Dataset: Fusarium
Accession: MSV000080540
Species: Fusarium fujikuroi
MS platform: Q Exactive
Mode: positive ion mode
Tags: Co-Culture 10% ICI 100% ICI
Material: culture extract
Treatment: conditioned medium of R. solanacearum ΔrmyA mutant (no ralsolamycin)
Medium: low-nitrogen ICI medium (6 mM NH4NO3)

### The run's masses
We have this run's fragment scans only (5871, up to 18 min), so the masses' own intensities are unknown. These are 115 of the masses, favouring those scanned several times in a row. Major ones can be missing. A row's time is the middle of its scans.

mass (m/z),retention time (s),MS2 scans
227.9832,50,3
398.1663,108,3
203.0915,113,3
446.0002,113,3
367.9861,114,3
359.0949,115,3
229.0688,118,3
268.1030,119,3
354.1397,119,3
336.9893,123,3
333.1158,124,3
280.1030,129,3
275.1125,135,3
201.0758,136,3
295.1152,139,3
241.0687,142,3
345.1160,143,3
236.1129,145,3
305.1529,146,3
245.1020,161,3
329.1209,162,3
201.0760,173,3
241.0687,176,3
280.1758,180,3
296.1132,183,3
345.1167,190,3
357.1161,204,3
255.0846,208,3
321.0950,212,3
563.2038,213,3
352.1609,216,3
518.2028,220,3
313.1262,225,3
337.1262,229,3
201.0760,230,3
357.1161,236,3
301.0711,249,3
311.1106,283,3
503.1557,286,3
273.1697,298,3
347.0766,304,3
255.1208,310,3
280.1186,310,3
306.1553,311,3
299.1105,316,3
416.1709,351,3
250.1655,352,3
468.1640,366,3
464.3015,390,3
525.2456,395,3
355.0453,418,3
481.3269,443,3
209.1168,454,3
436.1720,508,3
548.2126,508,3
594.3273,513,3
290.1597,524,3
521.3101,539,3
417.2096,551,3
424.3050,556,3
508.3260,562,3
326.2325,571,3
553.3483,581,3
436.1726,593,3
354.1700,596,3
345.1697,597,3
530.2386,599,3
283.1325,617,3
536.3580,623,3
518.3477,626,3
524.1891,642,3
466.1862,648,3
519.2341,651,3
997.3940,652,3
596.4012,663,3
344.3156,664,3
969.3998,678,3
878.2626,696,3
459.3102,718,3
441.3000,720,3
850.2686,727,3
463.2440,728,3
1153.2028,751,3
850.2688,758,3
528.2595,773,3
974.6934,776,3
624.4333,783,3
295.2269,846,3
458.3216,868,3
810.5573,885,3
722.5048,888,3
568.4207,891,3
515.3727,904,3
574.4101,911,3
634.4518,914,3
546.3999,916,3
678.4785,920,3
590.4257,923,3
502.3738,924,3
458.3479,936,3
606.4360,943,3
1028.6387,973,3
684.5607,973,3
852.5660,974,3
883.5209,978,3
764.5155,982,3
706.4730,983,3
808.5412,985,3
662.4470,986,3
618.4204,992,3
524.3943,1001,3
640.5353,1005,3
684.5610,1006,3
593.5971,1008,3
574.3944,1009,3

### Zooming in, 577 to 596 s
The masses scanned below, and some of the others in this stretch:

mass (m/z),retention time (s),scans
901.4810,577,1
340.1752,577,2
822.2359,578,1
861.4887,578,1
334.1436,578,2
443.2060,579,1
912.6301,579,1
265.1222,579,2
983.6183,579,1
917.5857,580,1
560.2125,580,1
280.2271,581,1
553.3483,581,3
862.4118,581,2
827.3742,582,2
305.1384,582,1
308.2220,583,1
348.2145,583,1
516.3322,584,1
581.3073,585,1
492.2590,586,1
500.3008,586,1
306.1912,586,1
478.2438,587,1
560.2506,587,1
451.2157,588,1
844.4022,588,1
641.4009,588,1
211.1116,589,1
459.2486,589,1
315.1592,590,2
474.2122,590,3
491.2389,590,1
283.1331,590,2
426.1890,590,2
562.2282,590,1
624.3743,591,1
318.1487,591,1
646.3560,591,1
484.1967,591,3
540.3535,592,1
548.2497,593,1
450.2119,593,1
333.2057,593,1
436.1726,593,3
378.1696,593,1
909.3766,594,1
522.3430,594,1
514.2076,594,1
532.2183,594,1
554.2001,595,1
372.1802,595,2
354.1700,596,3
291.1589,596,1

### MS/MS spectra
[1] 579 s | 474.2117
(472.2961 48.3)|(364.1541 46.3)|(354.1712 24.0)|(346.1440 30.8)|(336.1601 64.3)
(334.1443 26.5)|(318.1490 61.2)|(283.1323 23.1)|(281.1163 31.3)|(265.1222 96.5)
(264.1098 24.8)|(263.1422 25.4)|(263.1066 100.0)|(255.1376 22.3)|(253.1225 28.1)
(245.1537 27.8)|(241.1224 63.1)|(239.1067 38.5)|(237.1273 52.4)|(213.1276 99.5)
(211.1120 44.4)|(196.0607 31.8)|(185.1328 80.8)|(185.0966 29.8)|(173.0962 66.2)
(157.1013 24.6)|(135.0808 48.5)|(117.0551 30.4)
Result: Likely formula C25H31NO8 ([M+H]+, ion C25H32NO8+).
Assigned peaks: 117.0551 C5H9O3+; 135.0808 C9H11O+; 157.1013 C12H13+; 173.0962 C12H13O+; 185.0966 C13H13O+; 185.1328 C14H17+; 196.0607 C9H10NO4+; 211.1120 C15H15O+; 213.1276 C15H17O+; 237.1273 C17H17O+; 239.1067 C16H15O2+; 241.1224 C16H17O2+; 245.1537 C16H21O2+; 253.1225 C17H17O2+; 263.1066 C18H15O2+; 265.1222 C18H17O2+; 336.1601 C21H22NO3+ (C4H10O5 lost); 346.1440 C22H20NO3+; 354.1712 C21H24NO4+ (C4H8O4 lost); 364.1541 C22H22NO4+

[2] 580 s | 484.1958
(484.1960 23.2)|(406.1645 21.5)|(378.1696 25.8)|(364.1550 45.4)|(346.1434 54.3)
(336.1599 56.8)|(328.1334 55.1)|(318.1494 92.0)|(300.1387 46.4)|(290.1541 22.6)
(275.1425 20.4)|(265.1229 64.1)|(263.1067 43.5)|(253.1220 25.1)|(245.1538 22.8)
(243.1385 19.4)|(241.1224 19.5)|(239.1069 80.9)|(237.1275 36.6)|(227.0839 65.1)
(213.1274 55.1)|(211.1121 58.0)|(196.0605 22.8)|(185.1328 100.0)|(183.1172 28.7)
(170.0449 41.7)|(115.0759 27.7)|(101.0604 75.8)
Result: Likely formula C26H29NO8 ([M+H]+, ion C26H30NO8+).
Assigned peaks: 101.0604 C5H9O2+; 115.0759 C6H11O2+; 170.0449 C7H8NO4+; 183.1172 C14H15+; 185.1328 C14H17+; 196.0605 C9H10NO4+; 211.1121 C15H15O+; 213.1274 C15H17O+; 237.1275 C17H17O+; 239.1069 C16H15O2+; 241.1224 C16H17O2+; 243.1385 C16H19O2+; 245.1538 C16H21O2+; 263.1067 C18H15O2+; 265.1229 C18H17O2+; 290.1541 C20H20NO+ (C6H10O7 lost); 300.1387 C21H18NO+ (C5H12O7 lost); 318.1494 C21H20NO2+ (C5H10O6 lost); 336.1599 C21H22NO3+ (C5H8O5 lost); 346.1434 C19H22O6+•; 364.1550 C22H22NO4+ (C4H8O4 lost); 378.1696 C23H24NO4+ (C3H6O4 lost); 406.1645 C21H26O8+•; 484.1960 C26H30NO8+ precursor

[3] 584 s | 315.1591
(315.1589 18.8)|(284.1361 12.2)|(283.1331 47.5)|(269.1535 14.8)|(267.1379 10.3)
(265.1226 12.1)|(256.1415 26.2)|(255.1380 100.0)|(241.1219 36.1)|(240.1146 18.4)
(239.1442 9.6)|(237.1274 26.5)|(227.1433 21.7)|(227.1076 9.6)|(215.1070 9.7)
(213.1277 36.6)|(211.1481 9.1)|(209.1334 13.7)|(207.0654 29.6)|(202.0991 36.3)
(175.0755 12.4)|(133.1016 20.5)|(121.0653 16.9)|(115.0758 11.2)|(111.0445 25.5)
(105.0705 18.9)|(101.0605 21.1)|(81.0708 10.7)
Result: Composition C19H23O4+; not identified further.
Assigned peaks: 81.0708 C6H9+; 101.0605 C5H9O2+; 105.0705 C8H9+; 111.0445 C6H7O2+; 115.0758 C6H11O2+; 121.0653 C8H9O+ (C11H14O3 lost); 133.1016 C10H13+ (C9H10O4 lost); 175.0755 C11H11O2+ (C8H12O2 lost); 202.0991 C13H14O2+•; 207.0654 C11H11O4+ (C8H12 lost); 209.1334 C16H17+ (C3H6O4 lost); 211.1481 C16H19+ (C3H4O4 lost); 213.1277 C15H17O+ (C4H6O3 lost); 215.1070 C14H15O2+ (C5H8O2 lost); 227.1076 C15H15O2+ (C4H8O2 lost); 227.1433 C16H19O+ (C3H4O3 lost); 237.1274 C17H17O+ (C2H6O3 lost); 239.1442 C17H19O+ (C2H4O3 lost); 240.1146 C16H16O2+•; 255.1380 C17H19O2+ (C2H4O2 lost); 265.1226 C18H17O2+; 267.1379 C18H19O2+ (CH4O2 lost); 269.1535 C18H21O2+ (CH2O2 lost); 283.1331 C18H19O3+ (CH4O lost); 315.1589 C19H23O4+ precursor

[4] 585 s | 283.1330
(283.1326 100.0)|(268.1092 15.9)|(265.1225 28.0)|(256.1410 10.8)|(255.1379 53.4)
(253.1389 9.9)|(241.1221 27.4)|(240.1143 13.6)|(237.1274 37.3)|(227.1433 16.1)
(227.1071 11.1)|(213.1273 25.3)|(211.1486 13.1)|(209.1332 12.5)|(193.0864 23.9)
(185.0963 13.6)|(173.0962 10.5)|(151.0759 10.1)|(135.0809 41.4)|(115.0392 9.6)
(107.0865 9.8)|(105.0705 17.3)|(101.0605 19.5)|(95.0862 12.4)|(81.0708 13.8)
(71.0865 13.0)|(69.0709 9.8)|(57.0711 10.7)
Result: Formula only (level 4): ion C18H19O3+; adduct uncertain.
Assigned peaks: 57.0711 C4H9+; 69.0709 C5H9+; 71.0865 C5H11+; 81.0708 C6H9+; 95.0862 C7H11+ (C11H8O3 lost); 101.0605 C5H9O2+ (C13H10O lost); 105.0705 C8H9+ (C10H10O3 lost); 107.0865 C8H11+ (C10H8O3 lost); 115.0392 C5H7O3+ (C13H12 lost); 135.0809 C9H11O+ (C9H8O2 lost); 151.0759 C9H11O2+ (C9H8O lost); 173.0962 C12H13O+ (C6H6O2 lost); 185.0963 C13H13O+ (C5H6O2 lost); 193.0864 C11H13O3+ (C7H6 lost); 209.1332 C16H17+ (C2H2O3 lost); 211.1486 C16H19+ (C2O3 lost); 213.1273 C15H17O+ (C3H2O2 lost); 227.1071 C15H15O2+ (C3H4O lost); 227.1433 C16H19O+ (C2O2 lost); 237.1274 C17H17O+ (CH2O2 lost); 240.1143 C16H16O2+•; 241.1221 C16H17O2+ (C2H2O lost); 255.1379 C17H19O2+ (CO lost); 265.1225 C18H17O2+ (H2O lost); 268.1092 C17H16O3+•; 283.1326 C18H19O3+ precursor

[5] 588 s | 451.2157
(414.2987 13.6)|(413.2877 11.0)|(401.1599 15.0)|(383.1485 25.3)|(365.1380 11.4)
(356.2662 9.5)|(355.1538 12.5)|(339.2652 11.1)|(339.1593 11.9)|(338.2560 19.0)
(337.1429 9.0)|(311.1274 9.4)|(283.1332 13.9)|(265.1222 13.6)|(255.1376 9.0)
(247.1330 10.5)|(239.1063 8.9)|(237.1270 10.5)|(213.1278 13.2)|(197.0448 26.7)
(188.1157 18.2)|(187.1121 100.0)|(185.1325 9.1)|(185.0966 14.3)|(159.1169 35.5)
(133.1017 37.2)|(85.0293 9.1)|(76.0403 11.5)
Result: Low-mass fragments fit 159.1169 C12H15+, 133.1017 C10H13+, 85.0293 C4H5O2+, 76.0403 C2H6NO2+. Formula: undetermined. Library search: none.

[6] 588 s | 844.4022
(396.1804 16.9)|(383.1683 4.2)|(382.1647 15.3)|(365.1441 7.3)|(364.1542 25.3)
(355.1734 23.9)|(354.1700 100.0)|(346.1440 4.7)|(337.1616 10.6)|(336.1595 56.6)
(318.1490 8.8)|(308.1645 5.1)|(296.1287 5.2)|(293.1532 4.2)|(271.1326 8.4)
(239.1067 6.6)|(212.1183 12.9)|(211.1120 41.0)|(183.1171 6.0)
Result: Ion formula probably C46H58N3O12+. This ion alone may not settle the call.
Assigned peaks: 183.1171 C14H15+; 211.1120 C15H15O+; 239.1067 C16H15O2+; 296.1287 C18H18NO3+; 308.1645 C20H22NO2+; 318.1490 C21H20NO2+; 336.1595 C21H22NO3+; 346.1440 C22H20NO3+; 354.1700 C21H24NO4+; 364.1542 C22H22NO4+; 382.1647 C22H24NO5+; 396.1804 C23H26NO5+

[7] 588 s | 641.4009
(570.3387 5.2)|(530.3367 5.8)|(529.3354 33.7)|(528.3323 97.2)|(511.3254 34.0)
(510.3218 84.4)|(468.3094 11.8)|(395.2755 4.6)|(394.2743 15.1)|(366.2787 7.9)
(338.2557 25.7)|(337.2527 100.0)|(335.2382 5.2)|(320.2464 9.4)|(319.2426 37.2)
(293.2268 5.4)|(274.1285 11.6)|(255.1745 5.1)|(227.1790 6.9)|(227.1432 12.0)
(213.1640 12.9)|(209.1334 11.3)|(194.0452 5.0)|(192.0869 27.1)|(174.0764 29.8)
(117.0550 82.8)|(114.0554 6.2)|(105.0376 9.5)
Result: Likely formula C33H53NO10 ([M+NH4]+, ion C33H57N2O10+).
Assigned peaks: 114.0554 C5H8NO2+; 117.0550 C5H9O3+; 174.0764 C7H12NO4+; 192.0869 C7H14NO5+; 194.0452 C9H8NO4+; 209.1334 C16H17+; 213.1640 C16H21+; 227.1432 C16H19O+; 255.1745 C18H23O+; 274.1285 C12H20NO6+; 293.2268 C22H29+; 319.2426 C24H31+; 335.2382 C24H31O+; 337.2527 C24H33O+; 394.2743 C23H38O5+•; 468.3094 C26H44O7+•; 510.3218 C31H44NO5+; 528.3323 C31H46NO6+

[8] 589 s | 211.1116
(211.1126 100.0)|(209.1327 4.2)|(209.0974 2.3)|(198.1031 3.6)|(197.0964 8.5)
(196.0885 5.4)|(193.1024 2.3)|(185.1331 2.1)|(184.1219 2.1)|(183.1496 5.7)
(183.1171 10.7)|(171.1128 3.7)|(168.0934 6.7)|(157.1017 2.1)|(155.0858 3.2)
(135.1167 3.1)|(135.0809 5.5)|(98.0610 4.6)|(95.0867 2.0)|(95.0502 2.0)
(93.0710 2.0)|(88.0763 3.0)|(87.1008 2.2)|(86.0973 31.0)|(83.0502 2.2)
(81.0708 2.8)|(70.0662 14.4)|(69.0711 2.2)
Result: Precursor loses CO to 183.1171. Low-mass fragments fit 157.1017 C12H13+, 155.0858 C12H11+, 135.1167 C10H15+, 135.0809 C9H11O+, 95.0502 C6H7O+, 93.0710 C7H9+, 88.0763 C4H10NO+, 86.0973 C5H12N+, 83.0502 C5H7O+, 81.0708 C6H9+. Possible markers: 86.0973 (leucine or isoleucine immonium). Formula: undetermined. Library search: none.

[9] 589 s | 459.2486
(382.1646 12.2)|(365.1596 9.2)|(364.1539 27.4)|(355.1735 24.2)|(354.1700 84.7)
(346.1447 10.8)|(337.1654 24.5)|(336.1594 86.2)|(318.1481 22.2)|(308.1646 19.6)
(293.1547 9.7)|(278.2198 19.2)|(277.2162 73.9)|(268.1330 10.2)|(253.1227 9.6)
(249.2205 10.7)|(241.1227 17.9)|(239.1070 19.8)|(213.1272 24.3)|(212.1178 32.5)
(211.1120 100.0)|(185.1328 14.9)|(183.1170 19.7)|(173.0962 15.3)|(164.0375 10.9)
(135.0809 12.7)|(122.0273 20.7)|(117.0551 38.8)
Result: Likely formula C25H31NO6 ([M+NH4]+, ion C25H35N2O6+).
Assigned peaks: 117.0551 C5H9O3+; 135.0809 C9H11O+; 173.0962 C12H13O+; 183.1170 C14H15+; 185.1328 C14H17+; 211.1120 C15H15O+; 213.1272 C15H17O+; 239.1070 C16H15O2+; 241.1227 C16H17O2+; 253.1227 C17H17O2+; 268.1330 C17H18NO2+ (C8H17NO4 lost); 277.2162 C18H29O2+ (C7H6N2O4 lost); 293.1547 C20H21O2+ (C5H14N2O4 lost); 308.1646 C20H22NO2+ (C5H13NO4 lost); 318.1481 C18H22O5+•; 336.1594 C18H24O6+•; 346.1447 C22H20NO3+; 354.1700 C21H24NO4+ (C4H11NO2 lost); 382.1646 C22H24NO5+

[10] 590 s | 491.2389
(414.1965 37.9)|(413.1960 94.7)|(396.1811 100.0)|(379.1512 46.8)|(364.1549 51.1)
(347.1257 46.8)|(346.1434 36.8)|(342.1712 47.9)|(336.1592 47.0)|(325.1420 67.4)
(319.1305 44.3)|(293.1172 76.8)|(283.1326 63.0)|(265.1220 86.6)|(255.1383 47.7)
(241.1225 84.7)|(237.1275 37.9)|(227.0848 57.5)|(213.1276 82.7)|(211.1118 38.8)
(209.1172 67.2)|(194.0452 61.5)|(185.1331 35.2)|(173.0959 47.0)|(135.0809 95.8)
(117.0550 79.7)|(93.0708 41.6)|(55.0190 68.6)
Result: Ion formula probably C25H35N2O8+. This ion alone may not settle the call.
Assigned peaks: 55.0190 C3H3O+; 93.0708 C7H9+; 117.0550 C5H9O3+; 135.0809 C9H11O+; 173.0959 C12H13O+; 185.1331 C14H17+; 194.0452 C9H8NO4+; 209.1172 C12H17O3+; 211.1118 C15H15O+; 213.1276 C15H17O+; 237.1275 C17H17O+; 241.1225 C16H17O2+; 255.1383 C17H19O2+; 319.1305 C16H19N2O5+ (C9H16O3 lost); 325.1420 C15H21N2O6+ (C10H14O2 lost); 336.1592 C18H24O6+•; 342.1712 C20H24NO4+ (C5H11NO4 lost); 346.1434 C19H22O6+•; 347.1257 C17H19N2O6+ (C8H16O2 lost); 364.1549 C22H22NO4+; 379.1512 C18H23N2O7+ (C7H12O lost); 396.1811 C23H26NO5+; 413.1960 C24H29O6+ (CH6N2O2 lost)

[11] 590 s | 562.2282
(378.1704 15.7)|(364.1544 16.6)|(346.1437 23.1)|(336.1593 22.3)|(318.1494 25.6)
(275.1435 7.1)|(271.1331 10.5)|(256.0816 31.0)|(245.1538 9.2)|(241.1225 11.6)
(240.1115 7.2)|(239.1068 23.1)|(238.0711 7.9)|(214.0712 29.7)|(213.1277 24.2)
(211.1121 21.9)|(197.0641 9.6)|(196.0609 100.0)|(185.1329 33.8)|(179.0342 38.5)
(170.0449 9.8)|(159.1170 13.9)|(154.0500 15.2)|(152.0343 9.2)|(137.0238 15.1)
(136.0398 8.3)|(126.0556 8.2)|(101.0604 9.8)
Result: Ion formula probably C28H36NO11+.
Assigned peaks: 101.0604 C5H9O2+; 126.0556 C6H8NO2+; 136.0398 C7H6NO2+; 137.0238 C7H5O3+; 152.0343 C7H6NO3+; 154.0500 C7H8NO3+; 159.1170 C12H15+; 170.0449 C7H8NO4+; 179.0342 C9H7O4+; 185.1329 C14H17+; 196.0609 C9H10NO4+; 211.1121 C15H15O+; 213.1277 C15H17O+; 214.0712 C9H12NO5+; 238.0711 C11H12NO5+; 239.1068 C16H15O2+; 241.1225 C16H17O2+; 245.1538 C16H21O2+; 256.0816 C11H14NO6+; 271.1331 C17H19O3+; 275.1435 C20H19O+; 318.1494 C21H20NO2+; 336.1593 C21H22NO3+; 346.1437 C19H22O6+•; 364.1544 C22H22NO4+ (C6H14O7 lost); 378.1704 C23H24NO4+ (C5H12O7 lost)

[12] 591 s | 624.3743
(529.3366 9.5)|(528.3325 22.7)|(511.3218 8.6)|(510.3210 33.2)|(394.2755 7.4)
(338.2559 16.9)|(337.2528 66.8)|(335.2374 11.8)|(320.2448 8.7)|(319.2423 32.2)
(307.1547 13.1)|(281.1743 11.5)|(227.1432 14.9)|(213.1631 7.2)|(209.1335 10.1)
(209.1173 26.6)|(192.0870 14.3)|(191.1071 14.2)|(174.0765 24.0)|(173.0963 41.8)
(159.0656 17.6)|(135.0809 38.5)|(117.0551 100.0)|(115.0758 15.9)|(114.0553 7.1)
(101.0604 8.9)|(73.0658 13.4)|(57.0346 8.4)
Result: Elutes with scan 7, and together they fit one molecule, C33H53NO10, as [M+NH4]+ there and [M+H]+ here. That would make the ion C33H54NO10+.
Assigned peaks: 57.0346 C3H5O+; 73.0658 C4H9O+; 101.0604 C5H9O2+; 114.0553 C5H8NO2+; 115.0758 C6H11O2+; 117.0551 C5H9O3+; 135.0809 C9H11O+; 159.0656 C7H11O4+; 173.0963 C12H13O+; 174.0765 C7H12NO4+; 191.1071 C12H15O2+; 192.0870 C7H14NO5+; 209.1173 C12H17O3+; 209.1335 C16H17+; 227.1432 C16H19O+; 307.1547 C17H23O5+; 319.2423 C24H31+; 335.2374 C24H31O+; 337.2528 C24H33O+; 528.3325 C31H46NO6+

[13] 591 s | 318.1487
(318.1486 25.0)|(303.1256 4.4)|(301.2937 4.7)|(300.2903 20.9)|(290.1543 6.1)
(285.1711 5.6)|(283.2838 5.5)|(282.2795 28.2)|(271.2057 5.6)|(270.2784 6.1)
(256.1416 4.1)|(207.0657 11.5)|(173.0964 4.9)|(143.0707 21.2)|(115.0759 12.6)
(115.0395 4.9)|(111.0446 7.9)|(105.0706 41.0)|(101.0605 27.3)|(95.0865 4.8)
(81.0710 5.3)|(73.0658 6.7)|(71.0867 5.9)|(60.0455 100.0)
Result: Ion formula probably C21H20NO2+. This ion alone may not settle the call.
Assigned peaks: 60.0455 C2H6NO+; 71.0867 C5H11+; 73.0658 C4H9O+; 81.0710 C6H9+; 95.0865 C7H11+; 101.0605 C5H9O2+; 105.0706 C8H9+; 111.0446 C6H7O2+; 115.0759 C6H11O2+; 173.0964 C12H13O+ (C9H7NO lost); 290.1543 C20H20NO+ (CO lost); 318.1486 C21H20NO2+ precursor

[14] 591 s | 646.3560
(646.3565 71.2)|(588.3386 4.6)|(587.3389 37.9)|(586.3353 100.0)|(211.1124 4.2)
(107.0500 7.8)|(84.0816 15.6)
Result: Comes out with scan 7, and together they fit one molecule, C33H53NO10, as [M+NH4]+ there and [M+Na]+ here. So this ion is probably C33H53NNaO10+.
Assigned peaks: 84.0816 C5H10N+; 107.0500 C7H7O+; 211.1124 C15H15O+; 586.3353 C31H49NNaO8+ (C2H4O2 lost); 646.3565 C33H53NNaO10+ precursor

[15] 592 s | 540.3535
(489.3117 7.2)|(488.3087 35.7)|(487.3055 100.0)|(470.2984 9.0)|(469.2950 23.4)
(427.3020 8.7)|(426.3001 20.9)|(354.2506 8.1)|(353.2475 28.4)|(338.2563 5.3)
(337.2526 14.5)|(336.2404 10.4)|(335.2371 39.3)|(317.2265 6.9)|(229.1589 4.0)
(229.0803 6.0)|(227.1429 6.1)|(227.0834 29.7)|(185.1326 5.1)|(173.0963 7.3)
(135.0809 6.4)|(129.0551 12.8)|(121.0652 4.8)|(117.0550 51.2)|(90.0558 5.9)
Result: Composition C29H50NO8+; not identified further. Class: Steroids and steroid derivatives.
Assigned peaks: 117.0550 C5H9O3+; 121.0652 C8H9O+; 129.0551 C6H9O3+; 135.0809 C9H11O+; 173.0963 C12H13O+; 185.1326 C14H17+; 227.1429 C16H19O+; 229.1589 C16H21O+; 426.3001 C27H40NO3+; 469.2950 C29H41O5+; 487.3055 C29H43O6+ (2 H2O + NH3 lost)

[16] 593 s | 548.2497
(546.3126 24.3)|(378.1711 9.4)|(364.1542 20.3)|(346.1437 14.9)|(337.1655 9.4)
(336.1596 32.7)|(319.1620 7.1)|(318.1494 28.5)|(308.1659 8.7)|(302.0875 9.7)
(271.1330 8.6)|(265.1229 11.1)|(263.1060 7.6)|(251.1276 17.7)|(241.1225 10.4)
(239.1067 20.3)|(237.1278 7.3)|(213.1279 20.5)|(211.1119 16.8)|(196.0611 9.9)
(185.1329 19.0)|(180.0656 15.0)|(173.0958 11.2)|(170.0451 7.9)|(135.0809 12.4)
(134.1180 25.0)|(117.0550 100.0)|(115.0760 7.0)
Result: Likely formula C28H37NO10 ([M+H]+, ion C28H38NO10+).
Assigned peaks: 115.0760 C6H11O2+; 117.0550 C5H9O3+; 134.1180 C6H16NO2+; 135.0809 C9H11O+; 170.0451 C7H8NO4+; 173.0958 C12H13O+; 180.0656 C9H10NO3+; 185.1329 C14H17+; 196.0611 C9H10NO4+; 211.1119 C15H15O+; 213.1279 C15H17O+; 237.1278 C17H17O+; 239.1067 C16H15O2+; 241.1225 C16H17O2+; 251.1276 C14H19O4+; 265.1229 C18H17O2+; 271.1330 C17H19O3+; 302.0875 C12H16NO8+; 308.1659 C20H22NO2+; 336.1596 C21H22NO3+; 346.1437 C19H22O6+•; 364.1542 C19H24O7+•

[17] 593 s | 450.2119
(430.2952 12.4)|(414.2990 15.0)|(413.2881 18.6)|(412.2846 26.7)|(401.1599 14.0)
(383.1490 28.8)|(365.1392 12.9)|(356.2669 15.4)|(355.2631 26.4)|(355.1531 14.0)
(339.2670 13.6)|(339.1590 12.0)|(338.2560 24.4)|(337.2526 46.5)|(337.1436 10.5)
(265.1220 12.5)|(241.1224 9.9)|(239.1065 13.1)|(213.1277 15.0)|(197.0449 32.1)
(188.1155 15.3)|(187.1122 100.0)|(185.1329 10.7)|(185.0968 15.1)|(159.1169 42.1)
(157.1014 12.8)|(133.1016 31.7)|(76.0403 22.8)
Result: Ion formula probably C23H32NO8+.
Assigned peaks: 133.1016 C10H13+; 157.1014 C12H13+; 159.1169 C12H15+; 185.0968 C13H13O+; 185.1329 C14H17+; 187.1122 C13H15O+; 197.0449 C9H9O5+; 213.1277 C15H17O+; 239.1065 C16H15O2+; 241.1224 C16H17O2+; 337.1436 C21H21O4+; 339.1590 C21H23O4+; 365.1392 C22H21O5+; 383.1490 C22H23O6+; 401.1599 C22H25O7+

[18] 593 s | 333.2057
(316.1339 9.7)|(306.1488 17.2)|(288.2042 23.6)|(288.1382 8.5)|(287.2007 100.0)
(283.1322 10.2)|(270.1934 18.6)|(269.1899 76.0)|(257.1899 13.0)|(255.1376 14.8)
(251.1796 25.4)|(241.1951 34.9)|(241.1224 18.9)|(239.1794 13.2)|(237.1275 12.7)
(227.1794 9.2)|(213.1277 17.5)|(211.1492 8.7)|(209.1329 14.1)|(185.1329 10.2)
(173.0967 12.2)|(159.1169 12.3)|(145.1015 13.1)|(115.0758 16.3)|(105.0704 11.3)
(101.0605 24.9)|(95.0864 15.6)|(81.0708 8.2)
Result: Likely formula C20H28O4 ([M+H]+, ion C20H29O4+).
Assigned peaks: 81.0708 C6H9+; 95.0864 C7H11+; 101.0605 C5H9O2+; 105.0704 C8H9+; 115.0758 C6H11O2+; 145.1015 C11H13+ (C9H16O4 lost); 159.1169 C12H15+ (C8H14O4 lost); 173.0967 C12H13O+ (C8H16O3 lost); 185.1329 C14H17+ (C6H12O4 lost); 211.1492 C16H19+ (C4H10O4 lost); 213.1277 C15H17O+ (C5H12O3 lost); 227.1794 C17H23+ (C3H6O4 lost); 237.1275 C17H17O+; 239.1794 C18H23+ (C2H6O4 lost); 241.1951 C18H25+ (C2H4O4 lost); 251.1796 C19H23+; 257.1899 C18H25O+ (C2H4O3 lost); 269.1899 C19H25O+ (CH2O2 + H2O lost); 287.2007 C19H27O2+ (CH2O2 lost)

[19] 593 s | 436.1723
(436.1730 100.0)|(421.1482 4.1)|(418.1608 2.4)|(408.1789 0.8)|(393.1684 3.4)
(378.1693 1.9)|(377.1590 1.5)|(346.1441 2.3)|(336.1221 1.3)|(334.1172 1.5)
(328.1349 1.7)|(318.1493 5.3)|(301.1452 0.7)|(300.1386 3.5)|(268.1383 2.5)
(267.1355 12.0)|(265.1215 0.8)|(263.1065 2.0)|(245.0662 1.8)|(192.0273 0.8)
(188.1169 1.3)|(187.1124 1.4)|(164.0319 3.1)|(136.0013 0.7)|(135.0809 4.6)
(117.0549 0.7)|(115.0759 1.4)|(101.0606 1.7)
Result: Likely formula C23H27NO6 ([M+Na]+, ion C23H27NNaO6+).
Assigned peaks: 101.0606 C5H9O2+; 115.0759 C6H11O2+; 117.0549 C5H9O3+; 135.0809 C9H11O+; 136.0013 C4H3NNaO3+; 164.0319 C6H7NNaO3+; 187.1124 C13H15O+; 192.0273 C7H7NNaO4+; 245.0662 C11H12NNaO4+•; 265.1215 C16H18NaO2+ (C7H9NO4 lost); 267.1355 C16H20NaO2+ (C7H7NO4 lost); 300.1386 C21H18NO+; 301.1452 C18H21O4+ (C5H6NNaO2 lost); 318.1493 C21H20NO2+; 328.1349 C22H18NO2+; 336.1221 C18H19NNaO4+ (C5H8O2 lost); 378.1693 C21H25NNaO4+ (C2H2O2 lost); 393.1684 C22H26NaO5+ (HNCO lost); 408.1789 C22H27NNaO5+ (CO lost); 436.1730 C23H27NNaO6+ precursor

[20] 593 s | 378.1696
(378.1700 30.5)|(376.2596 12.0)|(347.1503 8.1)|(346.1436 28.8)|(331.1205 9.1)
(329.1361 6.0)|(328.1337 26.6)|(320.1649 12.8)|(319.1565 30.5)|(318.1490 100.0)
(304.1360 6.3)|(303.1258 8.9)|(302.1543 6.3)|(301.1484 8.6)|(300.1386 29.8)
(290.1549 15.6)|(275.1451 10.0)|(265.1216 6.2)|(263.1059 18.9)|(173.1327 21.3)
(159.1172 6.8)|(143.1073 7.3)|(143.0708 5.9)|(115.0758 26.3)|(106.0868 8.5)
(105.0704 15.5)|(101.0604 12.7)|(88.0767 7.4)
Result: Ion formula probably C23H24NO4+.
Assigned peaks: 88.0767 C4H10NO+; 101.0604 C5H9O2+; 105.0704 C8H9+; 106.0868 C4H12NO2+; 115.0758 C6H11O2+; 143.0708 C7H11O3+; 143.1073 C8H15O2+; 159.1172 C12H15+; 173.1327 C13H17+; 275.1451 C20H19O+ (C3H5NO3 lost); 290.1549 C20H20NO+ (C3H4O3 lost); 300.1386 C21H18NO+ (C2H6O3 lost); 302.1543 C21H20NO+ (C2H4O3 lost); 318.1490 C21H20NO2+ (C2H4O2 lost); 319.1565 C21H21NO2+•; 320.1649 C21H22NO2+ (C2H2O2 lost); 328.1337 C22H18NO2+; 346.1436 C22H20NO3+ (CH4O lost); 378.1700 C23H24NO4+ precursor

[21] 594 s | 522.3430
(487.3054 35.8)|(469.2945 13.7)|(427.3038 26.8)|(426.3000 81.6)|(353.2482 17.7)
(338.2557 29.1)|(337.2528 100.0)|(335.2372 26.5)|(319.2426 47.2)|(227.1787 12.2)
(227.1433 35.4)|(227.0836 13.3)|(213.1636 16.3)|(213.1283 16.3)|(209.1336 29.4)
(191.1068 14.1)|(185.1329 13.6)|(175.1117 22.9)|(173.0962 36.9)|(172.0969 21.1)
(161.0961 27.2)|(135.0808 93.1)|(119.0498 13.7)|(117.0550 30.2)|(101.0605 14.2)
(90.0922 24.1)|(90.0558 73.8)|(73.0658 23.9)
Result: Likely formula C29H47NO7 ([M+H]+, ion C29H48NO7+). Class: Steroids and steroid derivatives.
Assigned peaks: 73.0658 C4H9O+; 90.0558 C3H8NO2+; 90.0922 C4H12NO+; 101.0605 C5H9O2+; 117.0550 C5H9O3+; 119.0498 C8H7O+; 135.0808 C9H11O+; 161.0961 C11H13O+; 172.0969 C8H14NO3+; 173.0962 C12H13O+; 175.1117 C12H15O+; 185.1329 C14H17+; 191.1068 C12H15O2+; 209.1336 C16H17+; 213.1283 C15H17O+; 213.1636 C16H21+; 227.1433 C16H19O+; 469.2945 C29H41O5+ (2 H2O + NH3 lost); 487.3054 C29H43O6+ (H2O + NH3 lost)

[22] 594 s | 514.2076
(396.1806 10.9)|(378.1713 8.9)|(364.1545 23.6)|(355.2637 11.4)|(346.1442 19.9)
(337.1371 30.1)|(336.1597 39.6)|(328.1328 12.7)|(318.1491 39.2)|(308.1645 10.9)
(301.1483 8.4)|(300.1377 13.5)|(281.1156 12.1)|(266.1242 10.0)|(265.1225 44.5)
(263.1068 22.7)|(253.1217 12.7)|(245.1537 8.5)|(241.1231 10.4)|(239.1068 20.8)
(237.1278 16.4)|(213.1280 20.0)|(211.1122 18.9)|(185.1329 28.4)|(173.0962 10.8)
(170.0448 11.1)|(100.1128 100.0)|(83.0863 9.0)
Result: Ranked ion formulas (unconfirmed): C27H32NO9+ 0.83. Under C27H32NO9+: assigned product ions: 396.1806 C23H26NO5+, 378.1713 C23H24NO4+, 364.1545 C22H22NO4+, 346.1442 C22H20NO3+, 336.1597 C21H22NO3+, 318.1491 C21H20NO2+, 308.1645 C20H22NO2+, 265.1225 C18H17O2+, 263.1068 C18H15O2+, 245.1537 C16H21O2+, 241.1231 C16H17O2+, 239.1068 C16H15O2+, 237.1278 C17H17O+, 213.1280 C15H17O+, 211.1122 C15H15O+, 185.1329 C14H17+, 173.0962 C12H13O+, 170.0448 C7H8NO4+, 100.1128 C6H14N+, 83.0863 C6H11+. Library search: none.

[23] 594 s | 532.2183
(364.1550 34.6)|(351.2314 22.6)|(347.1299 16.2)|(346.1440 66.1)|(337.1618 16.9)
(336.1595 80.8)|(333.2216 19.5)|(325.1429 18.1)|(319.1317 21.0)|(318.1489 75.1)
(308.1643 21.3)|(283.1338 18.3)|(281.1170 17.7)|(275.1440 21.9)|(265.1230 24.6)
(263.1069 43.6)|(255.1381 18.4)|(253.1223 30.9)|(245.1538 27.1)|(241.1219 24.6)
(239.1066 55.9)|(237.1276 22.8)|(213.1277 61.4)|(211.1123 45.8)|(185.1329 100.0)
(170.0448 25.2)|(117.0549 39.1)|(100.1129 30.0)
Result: Ranked ion formulas (unconfirmed): C27H34NO10+ 0.73. Under C27H34NO10+: assigned ions: 364.1550 C22H22NO4+, 336.1595 C21H22NO3+, 333.2216 C24H29O+, 318.1489 C21H20NO2+, 308.1643 C20H22NO2+, 283.1338 C18H19O3+, 281.1170 C18H17O3+, 275.1440 C20H19O+, 265.1230 C18H17O2+, 263.1069 C18H15O2+, 255.1381 C17H19O2+, 253.1223 C17H17O2+, 245.1538 C16H21O2+, 239.1066 C16H15O2+, 237.1276 C17H17O+, 213.1277 C15H17O+, 211.1123 C15H15O+, 185.1329 C14H17+, 170.0448 C7H8NO4+, 117.0549 C5H9O3+. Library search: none.

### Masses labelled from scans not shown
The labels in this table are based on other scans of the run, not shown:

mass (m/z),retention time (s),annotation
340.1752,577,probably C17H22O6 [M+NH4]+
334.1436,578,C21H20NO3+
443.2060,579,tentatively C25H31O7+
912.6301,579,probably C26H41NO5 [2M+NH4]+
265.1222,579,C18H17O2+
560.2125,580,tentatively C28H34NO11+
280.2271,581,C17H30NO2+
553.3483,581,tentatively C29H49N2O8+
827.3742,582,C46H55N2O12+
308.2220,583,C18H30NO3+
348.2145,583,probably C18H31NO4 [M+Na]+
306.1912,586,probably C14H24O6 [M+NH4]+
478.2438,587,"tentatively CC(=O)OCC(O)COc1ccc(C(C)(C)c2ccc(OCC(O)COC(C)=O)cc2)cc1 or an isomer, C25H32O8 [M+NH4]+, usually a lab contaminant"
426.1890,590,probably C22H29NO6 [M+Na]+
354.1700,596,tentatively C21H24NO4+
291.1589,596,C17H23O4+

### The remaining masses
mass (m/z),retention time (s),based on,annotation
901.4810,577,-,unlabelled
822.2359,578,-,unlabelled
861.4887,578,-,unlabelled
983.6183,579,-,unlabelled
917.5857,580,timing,probably [2M+Na]+ of the molecule that gives 912.6301 (C26H41NO5)
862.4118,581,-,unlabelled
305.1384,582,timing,probably [M+H-H2O]+ of the molecule that gives 340.1752 (C17H22O6)
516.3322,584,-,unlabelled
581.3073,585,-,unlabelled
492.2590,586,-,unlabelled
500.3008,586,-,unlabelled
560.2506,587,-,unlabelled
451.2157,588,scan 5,unlabelled
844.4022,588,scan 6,tentatively C46H58N3O12+
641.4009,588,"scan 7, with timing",probably [M+NH4]+ of the molecule that gives 624.3743 (C33H53NO10)
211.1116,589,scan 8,unlabelled
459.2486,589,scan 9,probably C25H31NO6 [M+NH4]+
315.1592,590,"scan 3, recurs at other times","C19H23O4+ (perhaps background, or a peak's tail)"
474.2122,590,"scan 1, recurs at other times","probably C25H31NO8 [M+H]+ (perhaps background, or a peak's tail)"
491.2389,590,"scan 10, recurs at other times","tentatively C25H35N2O8+ (perhaps background, or a peak's tail)"
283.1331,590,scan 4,C18H19O3+
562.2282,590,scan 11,tentatively C28H36NO11+
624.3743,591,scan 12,probably C33H53NO10 [M+H]+
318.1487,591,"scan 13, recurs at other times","tentatively C21H20NO2+ (perhaps background, or a peak's tail)"
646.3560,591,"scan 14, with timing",probably [M+Na]+ of the molecule that gives 624.3743 (C33H53NO10)
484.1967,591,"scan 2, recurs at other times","probably C26H29NO8 [M+H]+ (perhaps background, or a peak's tail)"
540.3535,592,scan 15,C29H50NO8+
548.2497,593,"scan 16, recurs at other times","probably C28H37NO10 [M+H]+ (perhaps background, or a peak's tail)"
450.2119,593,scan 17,tentatively C23H32NO8+
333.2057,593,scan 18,probably C20H28O4 [M+H]+
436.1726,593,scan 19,probably C23H27NO6 [M+Na]+
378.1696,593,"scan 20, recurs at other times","tentatively C23H24NO4+ (perhaps background, or a peak's tail)"
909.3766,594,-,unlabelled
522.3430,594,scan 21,probably C29H47NO7 [M+H]+
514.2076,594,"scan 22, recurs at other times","unlabelled (perhaps background, or a peak's tail)"
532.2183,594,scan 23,unlabelled
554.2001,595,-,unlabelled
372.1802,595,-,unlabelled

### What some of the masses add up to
- At 577 s, 2 masses probably come from one molecule, C17H22O6: 340.1752 [M+NH4]+ and 305.1384 [M+H-H2O]+.
- At 579 s, 2 masses probably come from one molecule, C26H41NO5: 912.6301 [2M+NH4]+ and 917.5857 [2M+Na]+.
- At 591 s, 3 masses probably come from one molecule, C33H53NO10: 624.3743 [M+H]+, 646.3560 [M+Na]+ and 641.4009 [M+NH4]+.